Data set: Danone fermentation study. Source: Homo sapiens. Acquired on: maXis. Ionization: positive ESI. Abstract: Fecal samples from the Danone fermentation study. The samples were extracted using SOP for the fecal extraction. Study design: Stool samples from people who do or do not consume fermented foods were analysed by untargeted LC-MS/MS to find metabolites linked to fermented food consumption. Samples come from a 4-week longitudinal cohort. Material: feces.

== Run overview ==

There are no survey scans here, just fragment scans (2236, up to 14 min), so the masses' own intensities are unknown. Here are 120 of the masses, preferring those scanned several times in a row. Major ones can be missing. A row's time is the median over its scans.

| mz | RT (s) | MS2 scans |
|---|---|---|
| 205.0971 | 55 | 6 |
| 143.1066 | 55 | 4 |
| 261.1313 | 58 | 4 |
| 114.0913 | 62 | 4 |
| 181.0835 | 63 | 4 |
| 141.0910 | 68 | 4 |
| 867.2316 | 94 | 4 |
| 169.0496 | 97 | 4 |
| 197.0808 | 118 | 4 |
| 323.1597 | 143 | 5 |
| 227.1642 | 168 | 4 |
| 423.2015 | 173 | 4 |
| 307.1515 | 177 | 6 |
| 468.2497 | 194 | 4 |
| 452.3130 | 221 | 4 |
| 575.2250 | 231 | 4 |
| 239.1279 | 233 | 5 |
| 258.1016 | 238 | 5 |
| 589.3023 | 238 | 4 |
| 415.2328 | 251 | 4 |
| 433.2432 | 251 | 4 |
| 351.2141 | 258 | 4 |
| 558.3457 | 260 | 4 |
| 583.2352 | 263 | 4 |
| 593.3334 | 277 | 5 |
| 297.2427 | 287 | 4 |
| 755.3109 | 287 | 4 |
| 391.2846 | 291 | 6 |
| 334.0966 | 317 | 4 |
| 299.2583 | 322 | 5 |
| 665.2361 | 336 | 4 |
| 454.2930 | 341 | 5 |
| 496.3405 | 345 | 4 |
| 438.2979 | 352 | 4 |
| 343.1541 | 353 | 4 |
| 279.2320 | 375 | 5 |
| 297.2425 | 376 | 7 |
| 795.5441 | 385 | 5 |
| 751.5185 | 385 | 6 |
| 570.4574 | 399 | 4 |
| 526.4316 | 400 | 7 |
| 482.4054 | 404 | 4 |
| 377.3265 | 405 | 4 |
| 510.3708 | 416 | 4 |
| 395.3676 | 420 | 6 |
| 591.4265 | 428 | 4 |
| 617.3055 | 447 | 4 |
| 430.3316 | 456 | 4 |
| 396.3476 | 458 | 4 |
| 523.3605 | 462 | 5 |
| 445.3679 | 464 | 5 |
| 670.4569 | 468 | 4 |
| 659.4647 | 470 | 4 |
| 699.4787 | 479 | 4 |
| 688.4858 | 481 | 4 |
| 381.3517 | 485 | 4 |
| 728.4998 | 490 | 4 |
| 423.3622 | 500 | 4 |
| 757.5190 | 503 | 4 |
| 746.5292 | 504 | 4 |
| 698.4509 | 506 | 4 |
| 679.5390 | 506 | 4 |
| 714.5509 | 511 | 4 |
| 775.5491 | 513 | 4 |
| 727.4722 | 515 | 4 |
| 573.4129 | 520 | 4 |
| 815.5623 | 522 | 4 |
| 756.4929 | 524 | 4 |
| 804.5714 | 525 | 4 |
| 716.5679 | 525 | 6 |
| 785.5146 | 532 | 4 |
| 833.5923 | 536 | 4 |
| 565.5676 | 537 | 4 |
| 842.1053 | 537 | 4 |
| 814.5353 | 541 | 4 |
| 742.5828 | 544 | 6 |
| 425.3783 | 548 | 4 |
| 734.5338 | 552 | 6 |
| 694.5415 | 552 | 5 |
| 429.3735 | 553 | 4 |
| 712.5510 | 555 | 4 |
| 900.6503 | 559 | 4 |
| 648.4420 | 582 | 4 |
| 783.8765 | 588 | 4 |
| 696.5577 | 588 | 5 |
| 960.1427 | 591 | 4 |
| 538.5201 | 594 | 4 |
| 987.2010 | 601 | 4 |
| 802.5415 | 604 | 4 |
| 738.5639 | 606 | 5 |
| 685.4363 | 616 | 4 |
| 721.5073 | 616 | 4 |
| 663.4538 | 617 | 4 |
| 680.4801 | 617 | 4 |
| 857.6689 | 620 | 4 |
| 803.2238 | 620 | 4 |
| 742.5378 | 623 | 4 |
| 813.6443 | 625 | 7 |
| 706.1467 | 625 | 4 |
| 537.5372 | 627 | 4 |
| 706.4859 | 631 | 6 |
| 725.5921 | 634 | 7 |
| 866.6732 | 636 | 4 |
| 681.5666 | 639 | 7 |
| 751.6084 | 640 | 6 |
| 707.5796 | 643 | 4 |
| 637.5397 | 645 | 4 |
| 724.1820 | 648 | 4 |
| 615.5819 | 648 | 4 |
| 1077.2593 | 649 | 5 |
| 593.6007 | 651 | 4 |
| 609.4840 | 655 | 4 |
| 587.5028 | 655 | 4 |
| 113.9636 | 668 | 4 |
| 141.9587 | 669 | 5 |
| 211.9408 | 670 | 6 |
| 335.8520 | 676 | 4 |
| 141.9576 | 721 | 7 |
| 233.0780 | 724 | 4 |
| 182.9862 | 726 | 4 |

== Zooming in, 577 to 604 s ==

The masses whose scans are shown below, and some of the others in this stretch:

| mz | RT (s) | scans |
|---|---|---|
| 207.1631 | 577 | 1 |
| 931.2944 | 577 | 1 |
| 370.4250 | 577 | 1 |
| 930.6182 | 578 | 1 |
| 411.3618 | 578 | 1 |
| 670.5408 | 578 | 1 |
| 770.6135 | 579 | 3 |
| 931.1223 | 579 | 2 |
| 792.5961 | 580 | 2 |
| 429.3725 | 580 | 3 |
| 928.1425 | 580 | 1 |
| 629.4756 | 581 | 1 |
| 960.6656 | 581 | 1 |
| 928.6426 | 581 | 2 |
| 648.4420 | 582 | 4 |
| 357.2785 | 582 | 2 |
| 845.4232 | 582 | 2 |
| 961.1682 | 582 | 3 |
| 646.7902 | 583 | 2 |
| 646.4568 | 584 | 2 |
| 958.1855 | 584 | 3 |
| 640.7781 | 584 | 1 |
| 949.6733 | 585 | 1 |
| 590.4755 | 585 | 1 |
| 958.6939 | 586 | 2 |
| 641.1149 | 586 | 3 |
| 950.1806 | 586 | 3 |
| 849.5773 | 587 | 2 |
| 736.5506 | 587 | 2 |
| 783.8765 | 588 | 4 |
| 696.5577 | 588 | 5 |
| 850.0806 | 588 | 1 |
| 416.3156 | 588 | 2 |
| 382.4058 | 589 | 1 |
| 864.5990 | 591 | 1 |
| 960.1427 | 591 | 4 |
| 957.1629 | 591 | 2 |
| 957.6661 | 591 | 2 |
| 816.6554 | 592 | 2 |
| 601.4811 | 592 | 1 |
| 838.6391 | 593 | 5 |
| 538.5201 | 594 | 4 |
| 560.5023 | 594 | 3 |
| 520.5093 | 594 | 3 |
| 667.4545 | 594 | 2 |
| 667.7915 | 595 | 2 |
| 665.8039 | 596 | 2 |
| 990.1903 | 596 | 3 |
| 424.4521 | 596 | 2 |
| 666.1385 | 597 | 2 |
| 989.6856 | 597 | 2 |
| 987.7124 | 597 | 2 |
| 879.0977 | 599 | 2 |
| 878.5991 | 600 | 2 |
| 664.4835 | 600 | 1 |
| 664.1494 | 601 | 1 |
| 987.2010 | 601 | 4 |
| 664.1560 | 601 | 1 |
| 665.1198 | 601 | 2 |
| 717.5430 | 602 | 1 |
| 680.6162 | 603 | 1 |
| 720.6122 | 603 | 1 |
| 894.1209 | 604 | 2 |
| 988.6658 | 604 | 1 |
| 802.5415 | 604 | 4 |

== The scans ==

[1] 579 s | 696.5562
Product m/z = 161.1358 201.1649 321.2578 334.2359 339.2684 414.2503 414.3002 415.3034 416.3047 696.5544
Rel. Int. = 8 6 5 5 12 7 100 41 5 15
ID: Ion formula probably C44H74NO5+. (p = 0.81).
Peak formulas, by exact mass:
696.5544 = C44H74NO5+ (precursor)
414.3002 = C26H40NO3+
339.2684 = C24H35O+
334.2359 = C20H32NO3+
321.2578 = C24H33+
201.1649 = C15H21+

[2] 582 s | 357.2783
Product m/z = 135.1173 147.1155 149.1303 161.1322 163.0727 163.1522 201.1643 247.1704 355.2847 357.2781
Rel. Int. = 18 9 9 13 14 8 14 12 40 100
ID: The ion is C24H37O2+.

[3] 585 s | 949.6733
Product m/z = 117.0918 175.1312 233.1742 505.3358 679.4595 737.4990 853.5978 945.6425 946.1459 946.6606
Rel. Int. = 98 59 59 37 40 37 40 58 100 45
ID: Low-mass fragments fit 117.0918 C6H13O2+.

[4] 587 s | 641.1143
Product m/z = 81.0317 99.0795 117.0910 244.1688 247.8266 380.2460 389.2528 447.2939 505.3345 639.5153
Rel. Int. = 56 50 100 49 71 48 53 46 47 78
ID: Ion formula probably C30H25O16+. This scan alone may not settle the call. Much of the strong signal is not assigned to this ion.

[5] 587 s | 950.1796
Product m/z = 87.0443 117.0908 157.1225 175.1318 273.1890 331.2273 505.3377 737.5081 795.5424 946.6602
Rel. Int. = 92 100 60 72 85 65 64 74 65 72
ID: Low-mass fragments fit 157.1225 C9H17O2+, 87.0443 C4H7O2+.

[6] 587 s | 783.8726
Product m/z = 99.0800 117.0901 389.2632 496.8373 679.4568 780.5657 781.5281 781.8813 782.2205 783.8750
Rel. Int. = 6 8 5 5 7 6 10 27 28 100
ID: Unknown.

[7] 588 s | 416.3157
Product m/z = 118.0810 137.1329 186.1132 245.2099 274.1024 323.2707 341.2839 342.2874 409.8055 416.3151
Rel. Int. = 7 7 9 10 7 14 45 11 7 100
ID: The ion is C26H42NO3+.

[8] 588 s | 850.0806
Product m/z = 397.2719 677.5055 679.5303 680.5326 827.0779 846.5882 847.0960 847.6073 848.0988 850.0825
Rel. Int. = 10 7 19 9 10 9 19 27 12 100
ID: No annotation.

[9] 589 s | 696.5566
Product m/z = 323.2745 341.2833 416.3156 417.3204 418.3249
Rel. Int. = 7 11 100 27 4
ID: Tentatively CCCCCC=CCC=CCCCCCCCC(=O)OC1CCC2(C)C(CCC3C2CCC2(C)C(C(C)CCC(=O)NCC(=O)O)CCC32)C1 or a related isomer (C44H73NO5, [M+H]+). (p = 0.70). Likely class: Steroids and steroid derivatives.
Peak formulas, by exact mass:
416.3156 = C26H42NO3+
341.2833 = C24H37O+
323.2745 = C24H35+

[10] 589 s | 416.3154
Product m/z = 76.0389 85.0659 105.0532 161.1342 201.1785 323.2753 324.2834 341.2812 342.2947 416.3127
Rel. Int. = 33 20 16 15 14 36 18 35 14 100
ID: Low-mass fragments fit 76.0389 C2H6NO2+.

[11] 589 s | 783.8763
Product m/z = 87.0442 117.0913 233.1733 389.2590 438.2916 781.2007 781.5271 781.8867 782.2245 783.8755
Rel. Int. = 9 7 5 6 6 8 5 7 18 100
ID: Low-mass fragments fit 117.0913 C6H13O2+, 87.0442 C4H7O2+.

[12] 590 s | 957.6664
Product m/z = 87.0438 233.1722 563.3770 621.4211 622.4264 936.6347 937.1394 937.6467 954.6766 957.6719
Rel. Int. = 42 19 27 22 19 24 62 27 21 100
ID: Low-mass fragments fit 87.0438 C4H7O2+.

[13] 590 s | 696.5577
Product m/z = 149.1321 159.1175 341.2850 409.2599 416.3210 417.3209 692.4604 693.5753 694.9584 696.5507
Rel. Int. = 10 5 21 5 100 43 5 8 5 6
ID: Ion formula probably C44H74NO5+. This scan alone may not settle the call. Much of the strong signal is not assigned to this ion.

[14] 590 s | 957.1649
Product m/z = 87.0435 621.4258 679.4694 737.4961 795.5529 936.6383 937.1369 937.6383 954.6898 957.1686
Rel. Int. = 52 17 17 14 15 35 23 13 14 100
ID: Low-mass fragments fit 87.0435 C4H7O2+.

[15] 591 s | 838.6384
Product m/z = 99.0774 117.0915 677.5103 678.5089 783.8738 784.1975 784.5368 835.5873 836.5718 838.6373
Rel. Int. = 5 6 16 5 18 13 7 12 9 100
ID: The ion is C46H89NNaO10+. This ion alone may not settle the call.

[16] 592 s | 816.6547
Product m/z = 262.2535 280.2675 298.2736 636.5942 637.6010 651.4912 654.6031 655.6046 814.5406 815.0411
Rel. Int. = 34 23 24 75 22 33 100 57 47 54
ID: Tentatively the lipid HexCer 40:1;O4 (C46H89NO10, [M+H]+). (p = 0.50).
Peak formulas, by exact mass:
655.6046 = C44H79O3+
654.6031 = C40H80NO5+
636.5942 = C40H78NO4+
298.2736 = C18H36NO2+
262.2535 = C18H32N+

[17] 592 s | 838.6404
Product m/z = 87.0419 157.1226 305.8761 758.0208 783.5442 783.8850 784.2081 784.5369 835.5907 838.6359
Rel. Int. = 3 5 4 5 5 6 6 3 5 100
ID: Appears at about the same time as scan 16, and the two masses fit one molecule, C46H89NO10, as [M+H]+ there and [M+Na]+ here. That would make the ion C46H89NNaO10+.

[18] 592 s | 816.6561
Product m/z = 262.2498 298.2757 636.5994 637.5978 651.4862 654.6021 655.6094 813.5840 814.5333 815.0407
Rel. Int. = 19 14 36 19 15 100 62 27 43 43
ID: Tentatively the lipid HexCer 40:1;O4 (C46H89NO10, [M+H]+). (p = 0.51).
Peak formulas, by exact mass:
654.6021 = C40H80NO5+
298.2757 = C18H36NO2+

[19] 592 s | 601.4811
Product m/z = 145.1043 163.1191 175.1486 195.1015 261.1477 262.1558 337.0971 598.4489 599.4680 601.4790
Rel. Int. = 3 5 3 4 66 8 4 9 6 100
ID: Ion formula probably C38H65O5+. This scan alone may not settle the call. (p = 0.68).
Peak formulas, by exact mass:
601.4790 = C38H65O5+ (precursor)
262.1558 = C16H22O3+•
261.1477 = C16H21O3+
195.1015 = C11H15O3+
175.1486 = C13H19+

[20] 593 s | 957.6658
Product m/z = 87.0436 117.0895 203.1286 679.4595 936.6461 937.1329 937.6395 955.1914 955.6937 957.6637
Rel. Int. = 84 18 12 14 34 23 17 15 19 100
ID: Low-mass fragments fit 87.0436 C4H7O2+.

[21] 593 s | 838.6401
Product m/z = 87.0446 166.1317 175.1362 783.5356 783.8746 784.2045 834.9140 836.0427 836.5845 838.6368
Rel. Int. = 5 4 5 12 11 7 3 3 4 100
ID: Elutes with scan 16, and together they fit one molecule, C46H89NO10, as [M+H]+ there and [M+Na]+ here. So this ion is probably C46H89NNaO10+.

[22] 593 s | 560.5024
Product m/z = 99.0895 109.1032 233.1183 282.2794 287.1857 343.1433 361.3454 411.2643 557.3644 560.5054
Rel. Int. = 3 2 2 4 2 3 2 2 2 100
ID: Ion formula probably C36H66NO3+. This scan alone may not settle the call.

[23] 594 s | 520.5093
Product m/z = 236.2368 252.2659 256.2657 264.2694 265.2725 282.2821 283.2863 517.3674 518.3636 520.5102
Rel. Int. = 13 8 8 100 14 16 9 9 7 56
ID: The ion is C34H66NO2+. (p = 0.97). Likely class: Sphingolipids. This scan alone may not settle the call.
Peak formulas, by exact mass:
520.5102 = C34H66NO2+ (precursor)
264.2694 = C18H34N+
236.2368 = C16H30N+

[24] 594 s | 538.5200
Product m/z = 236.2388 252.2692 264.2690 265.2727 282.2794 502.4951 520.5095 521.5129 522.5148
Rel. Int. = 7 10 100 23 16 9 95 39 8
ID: ceramide; Cer 18:1;O2/16:0; C34H67NO3; [M+H]+.
Peak formulas, by exact mass:
520.5095 = C34H66NO2+ loss of H2O
282.2794 = C18H36NO+
264.2690 = C18H34N+
252.2692 = C17H34N+

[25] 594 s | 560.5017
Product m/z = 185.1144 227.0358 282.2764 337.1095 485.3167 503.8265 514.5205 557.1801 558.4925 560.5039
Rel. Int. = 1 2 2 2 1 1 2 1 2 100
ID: Comes out with scan 24, and together they fit one molecule, C34H67NO3, as [M+H]+ there and [M+Na]+ here. From this scan alone: Ion formula probably C36H66NO3+. This scan alone may not settle the call.

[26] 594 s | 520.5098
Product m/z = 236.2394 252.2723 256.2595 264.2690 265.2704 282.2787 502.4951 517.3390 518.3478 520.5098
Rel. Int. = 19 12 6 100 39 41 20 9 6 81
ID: Comes out with scan 24, and together they fit one molecule, C34H67NO3, as [M+H]+ there and [M+H-H2O]+ here. The ion is then C34H66NO2+.
Peak formulas, by exact mass:
520.5098 = C34H66NO2+ (precursor)
282.2787 = C18H36NO+
264.2690 = C18H34N+

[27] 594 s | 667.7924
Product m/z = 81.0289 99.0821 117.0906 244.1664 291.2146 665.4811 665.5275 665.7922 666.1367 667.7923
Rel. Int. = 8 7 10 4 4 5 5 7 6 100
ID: Reads as inorganic or metal-containing ion. This scan alone may not settle the call. (p = 0.78)

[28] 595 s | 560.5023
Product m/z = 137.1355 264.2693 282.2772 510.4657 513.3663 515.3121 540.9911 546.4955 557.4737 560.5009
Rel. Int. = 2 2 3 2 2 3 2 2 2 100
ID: Elutes with scan 24, and the two masses fit one molecule, C34H67NO3, as [M+H]+ there and [M+Na]+ here. Without that clue: Ion formula probably C36H66NO3+. This scan alone may not settle the call.

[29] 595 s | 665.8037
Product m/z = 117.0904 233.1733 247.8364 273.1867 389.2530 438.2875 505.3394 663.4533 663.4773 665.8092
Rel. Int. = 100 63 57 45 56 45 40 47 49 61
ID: Reads as inorganic or metal-containing ion. This scan alone may not settle the call. (p = 0.77)

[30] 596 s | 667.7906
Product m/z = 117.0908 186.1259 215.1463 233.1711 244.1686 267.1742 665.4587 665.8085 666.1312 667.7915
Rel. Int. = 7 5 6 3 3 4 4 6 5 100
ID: Reads as inorganic or metal-containing ion. This scan alone may not settle the call. (p = 0.78)

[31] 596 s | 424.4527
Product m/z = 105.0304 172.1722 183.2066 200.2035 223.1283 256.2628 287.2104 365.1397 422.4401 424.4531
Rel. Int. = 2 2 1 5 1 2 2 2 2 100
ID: Ion formula probably C28H58NO+. This scan alone may not settle the call.

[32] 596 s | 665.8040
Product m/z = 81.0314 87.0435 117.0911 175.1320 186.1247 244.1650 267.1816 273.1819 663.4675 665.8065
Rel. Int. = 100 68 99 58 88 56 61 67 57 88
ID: Reads as inorganic or metal-containing ion. This scan alone may not settle the call. (p = 0.77)

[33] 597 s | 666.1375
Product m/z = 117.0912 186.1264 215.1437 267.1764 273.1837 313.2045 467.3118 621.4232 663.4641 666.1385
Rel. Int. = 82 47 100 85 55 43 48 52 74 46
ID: Reads as inorganic or metal-containing ion. This scan alone may not settle the call. (p = 0.72)

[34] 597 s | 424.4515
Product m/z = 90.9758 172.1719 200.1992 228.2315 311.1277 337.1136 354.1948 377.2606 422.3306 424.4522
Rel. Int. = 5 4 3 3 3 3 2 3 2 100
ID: Ion formula probably C28H58NO+. This scan alone may not settle the call.

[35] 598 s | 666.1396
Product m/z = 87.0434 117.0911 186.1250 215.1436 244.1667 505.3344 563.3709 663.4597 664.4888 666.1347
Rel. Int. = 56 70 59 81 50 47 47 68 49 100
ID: Reads as inorganic or metal-containing ion. This scan alone may not settle the call. (p = 0.78)

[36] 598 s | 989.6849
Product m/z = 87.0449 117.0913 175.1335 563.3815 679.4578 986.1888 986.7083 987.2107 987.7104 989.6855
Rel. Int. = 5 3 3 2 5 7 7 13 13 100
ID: Low-mass fragments fit 117.0913 C6H13O2+, 87.0449 C4H7O2+.

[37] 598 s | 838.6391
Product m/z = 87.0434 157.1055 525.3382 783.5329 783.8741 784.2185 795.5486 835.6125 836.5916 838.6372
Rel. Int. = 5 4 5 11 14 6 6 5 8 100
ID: Comes out with scan 16, and the two masses fit one molecule, C46H89NO10, as [M+H]+ there and [M+Na]+ here. So this ion is probably C46H89NNaO10+.

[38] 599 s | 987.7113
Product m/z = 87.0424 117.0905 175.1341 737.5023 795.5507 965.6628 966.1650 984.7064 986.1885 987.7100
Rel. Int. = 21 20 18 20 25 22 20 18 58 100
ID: Unknown.

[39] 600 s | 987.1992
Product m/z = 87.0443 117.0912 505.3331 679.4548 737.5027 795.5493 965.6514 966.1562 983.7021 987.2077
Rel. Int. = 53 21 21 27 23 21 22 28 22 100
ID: Low-mass fragments fit 117.0912 C6H13O2+, 87.0443 C4H7O2+.

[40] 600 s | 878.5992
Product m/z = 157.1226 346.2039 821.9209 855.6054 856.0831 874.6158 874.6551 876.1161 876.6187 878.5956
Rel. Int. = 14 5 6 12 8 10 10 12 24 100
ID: Low-mass fragments fit 157.1226 C9H17O2+.

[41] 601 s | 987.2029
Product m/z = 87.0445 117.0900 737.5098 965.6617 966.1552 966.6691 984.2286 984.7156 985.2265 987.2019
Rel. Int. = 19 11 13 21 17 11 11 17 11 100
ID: Low-mass fragments fit 87.0445 C4H7O2+.

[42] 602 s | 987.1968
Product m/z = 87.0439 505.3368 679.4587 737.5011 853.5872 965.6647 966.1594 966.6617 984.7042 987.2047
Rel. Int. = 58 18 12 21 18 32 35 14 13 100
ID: Low-mass fragments fit 87.0439 C4H7O2+.

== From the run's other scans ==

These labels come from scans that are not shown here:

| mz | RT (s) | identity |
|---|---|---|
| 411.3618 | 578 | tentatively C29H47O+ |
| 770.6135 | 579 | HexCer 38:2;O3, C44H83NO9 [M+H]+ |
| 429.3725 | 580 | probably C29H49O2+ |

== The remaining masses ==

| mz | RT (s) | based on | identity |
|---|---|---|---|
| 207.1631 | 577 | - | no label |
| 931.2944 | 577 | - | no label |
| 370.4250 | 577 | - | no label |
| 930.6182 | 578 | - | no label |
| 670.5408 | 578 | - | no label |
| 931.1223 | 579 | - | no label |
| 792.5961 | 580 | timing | probably [M+Na]+ of the molecule that gives 770.6135 (HexCer 38:2;O3) |
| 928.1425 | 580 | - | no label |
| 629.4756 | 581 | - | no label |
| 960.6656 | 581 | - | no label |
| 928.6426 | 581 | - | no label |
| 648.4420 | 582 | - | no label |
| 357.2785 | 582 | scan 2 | probably C24H37O2+ |
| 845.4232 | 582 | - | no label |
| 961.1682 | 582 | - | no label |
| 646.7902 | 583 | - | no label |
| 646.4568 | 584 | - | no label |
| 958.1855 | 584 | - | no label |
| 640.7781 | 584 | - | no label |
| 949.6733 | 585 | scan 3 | no label |
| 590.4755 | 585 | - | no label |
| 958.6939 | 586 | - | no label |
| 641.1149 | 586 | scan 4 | tentatively C30H25O16+ (the spectrum may be mixed) |
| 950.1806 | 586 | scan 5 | no label |
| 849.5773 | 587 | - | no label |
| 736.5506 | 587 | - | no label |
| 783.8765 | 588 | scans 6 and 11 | no label |
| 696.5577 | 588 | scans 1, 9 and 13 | tentatively CCCCCC=CCC=CCCCCCCCC(=O)OC1CCC2(C)C(CCC3C2CCC2(C)C(C(C)CCC(=O)NCC(=O)O)CCC32)C1 or an isomer, C44H73NO5 [M+H]+ |
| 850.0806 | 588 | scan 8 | no label |
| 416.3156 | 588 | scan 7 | probably C26H42NO3+ |
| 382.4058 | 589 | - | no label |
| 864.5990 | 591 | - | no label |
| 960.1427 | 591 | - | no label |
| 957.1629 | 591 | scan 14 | no label |
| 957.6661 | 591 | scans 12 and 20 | no label |
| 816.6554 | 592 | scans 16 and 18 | tentatively HexCer 40:1;O4, C46H89NO10 [M+H]+ |
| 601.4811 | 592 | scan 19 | tentatively C38H65O5+ |
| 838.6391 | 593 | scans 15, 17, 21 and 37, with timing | probably [M+Na]+ of the molecule that gives 816.6554 (tentatively HexCer 40:1;O4) |
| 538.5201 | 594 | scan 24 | Cer 18:1;O2/16:0, C34H67NO3 [M+H]+ |
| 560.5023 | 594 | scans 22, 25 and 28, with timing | tentatively C36H66NO3+, though it may just be [M+Na]+ of the molecule that gives 538.5201 (Cer 18:1;O2/16:0) |
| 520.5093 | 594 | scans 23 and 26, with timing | probably [M+H-H2O]+ of the molecule that gives 538.5201 (Cer 18:1;O2/16:0) |
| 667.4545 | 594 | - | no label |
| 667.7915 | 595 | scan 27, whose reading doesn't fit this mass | no label |
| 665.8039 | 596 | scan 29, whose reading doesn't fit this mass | no label |
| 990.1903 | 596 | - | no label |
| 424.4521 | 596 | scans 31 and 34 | tentatively C28H58NO+ |
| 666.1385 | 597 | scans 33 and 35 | probably an inorganic or metal-containing ion |
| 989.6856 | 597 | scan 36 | no label |
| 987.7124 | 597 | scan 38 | no label |
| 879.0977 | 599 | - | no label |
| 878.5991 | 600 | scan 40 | no label |
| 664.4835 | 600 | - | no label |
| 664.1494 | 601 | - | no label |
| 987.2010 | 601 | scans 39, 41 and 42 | no label |
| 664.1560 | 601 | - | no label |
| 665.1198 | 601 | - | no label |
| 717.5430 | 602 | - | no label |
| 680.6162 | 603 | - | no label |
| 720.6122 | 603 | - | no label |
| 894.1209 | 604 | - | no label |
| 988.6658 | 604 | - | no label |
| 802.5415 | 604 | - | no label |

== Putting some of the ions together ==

- At 579 s, 2 masses probably come from one molecule, HexCer 38:2;O3 (C44H83NO9): 770.6135 [M+H]+ and 792.5961 [M+Na]+.
- At 592 s, 2 masses probably come from one molecule, tentatively HexCer 40:1;O4 (C46H89NO10): 816.6554 [M+H]+ and 838.6391 [M+Na]+.
- At 594 s, 2 masses probably come from one molecule, Cer 18:1;O2/16:0 (C34H67NO3): 538.5201 [M+H]+ and 520.5093 [M+H-H2O]+.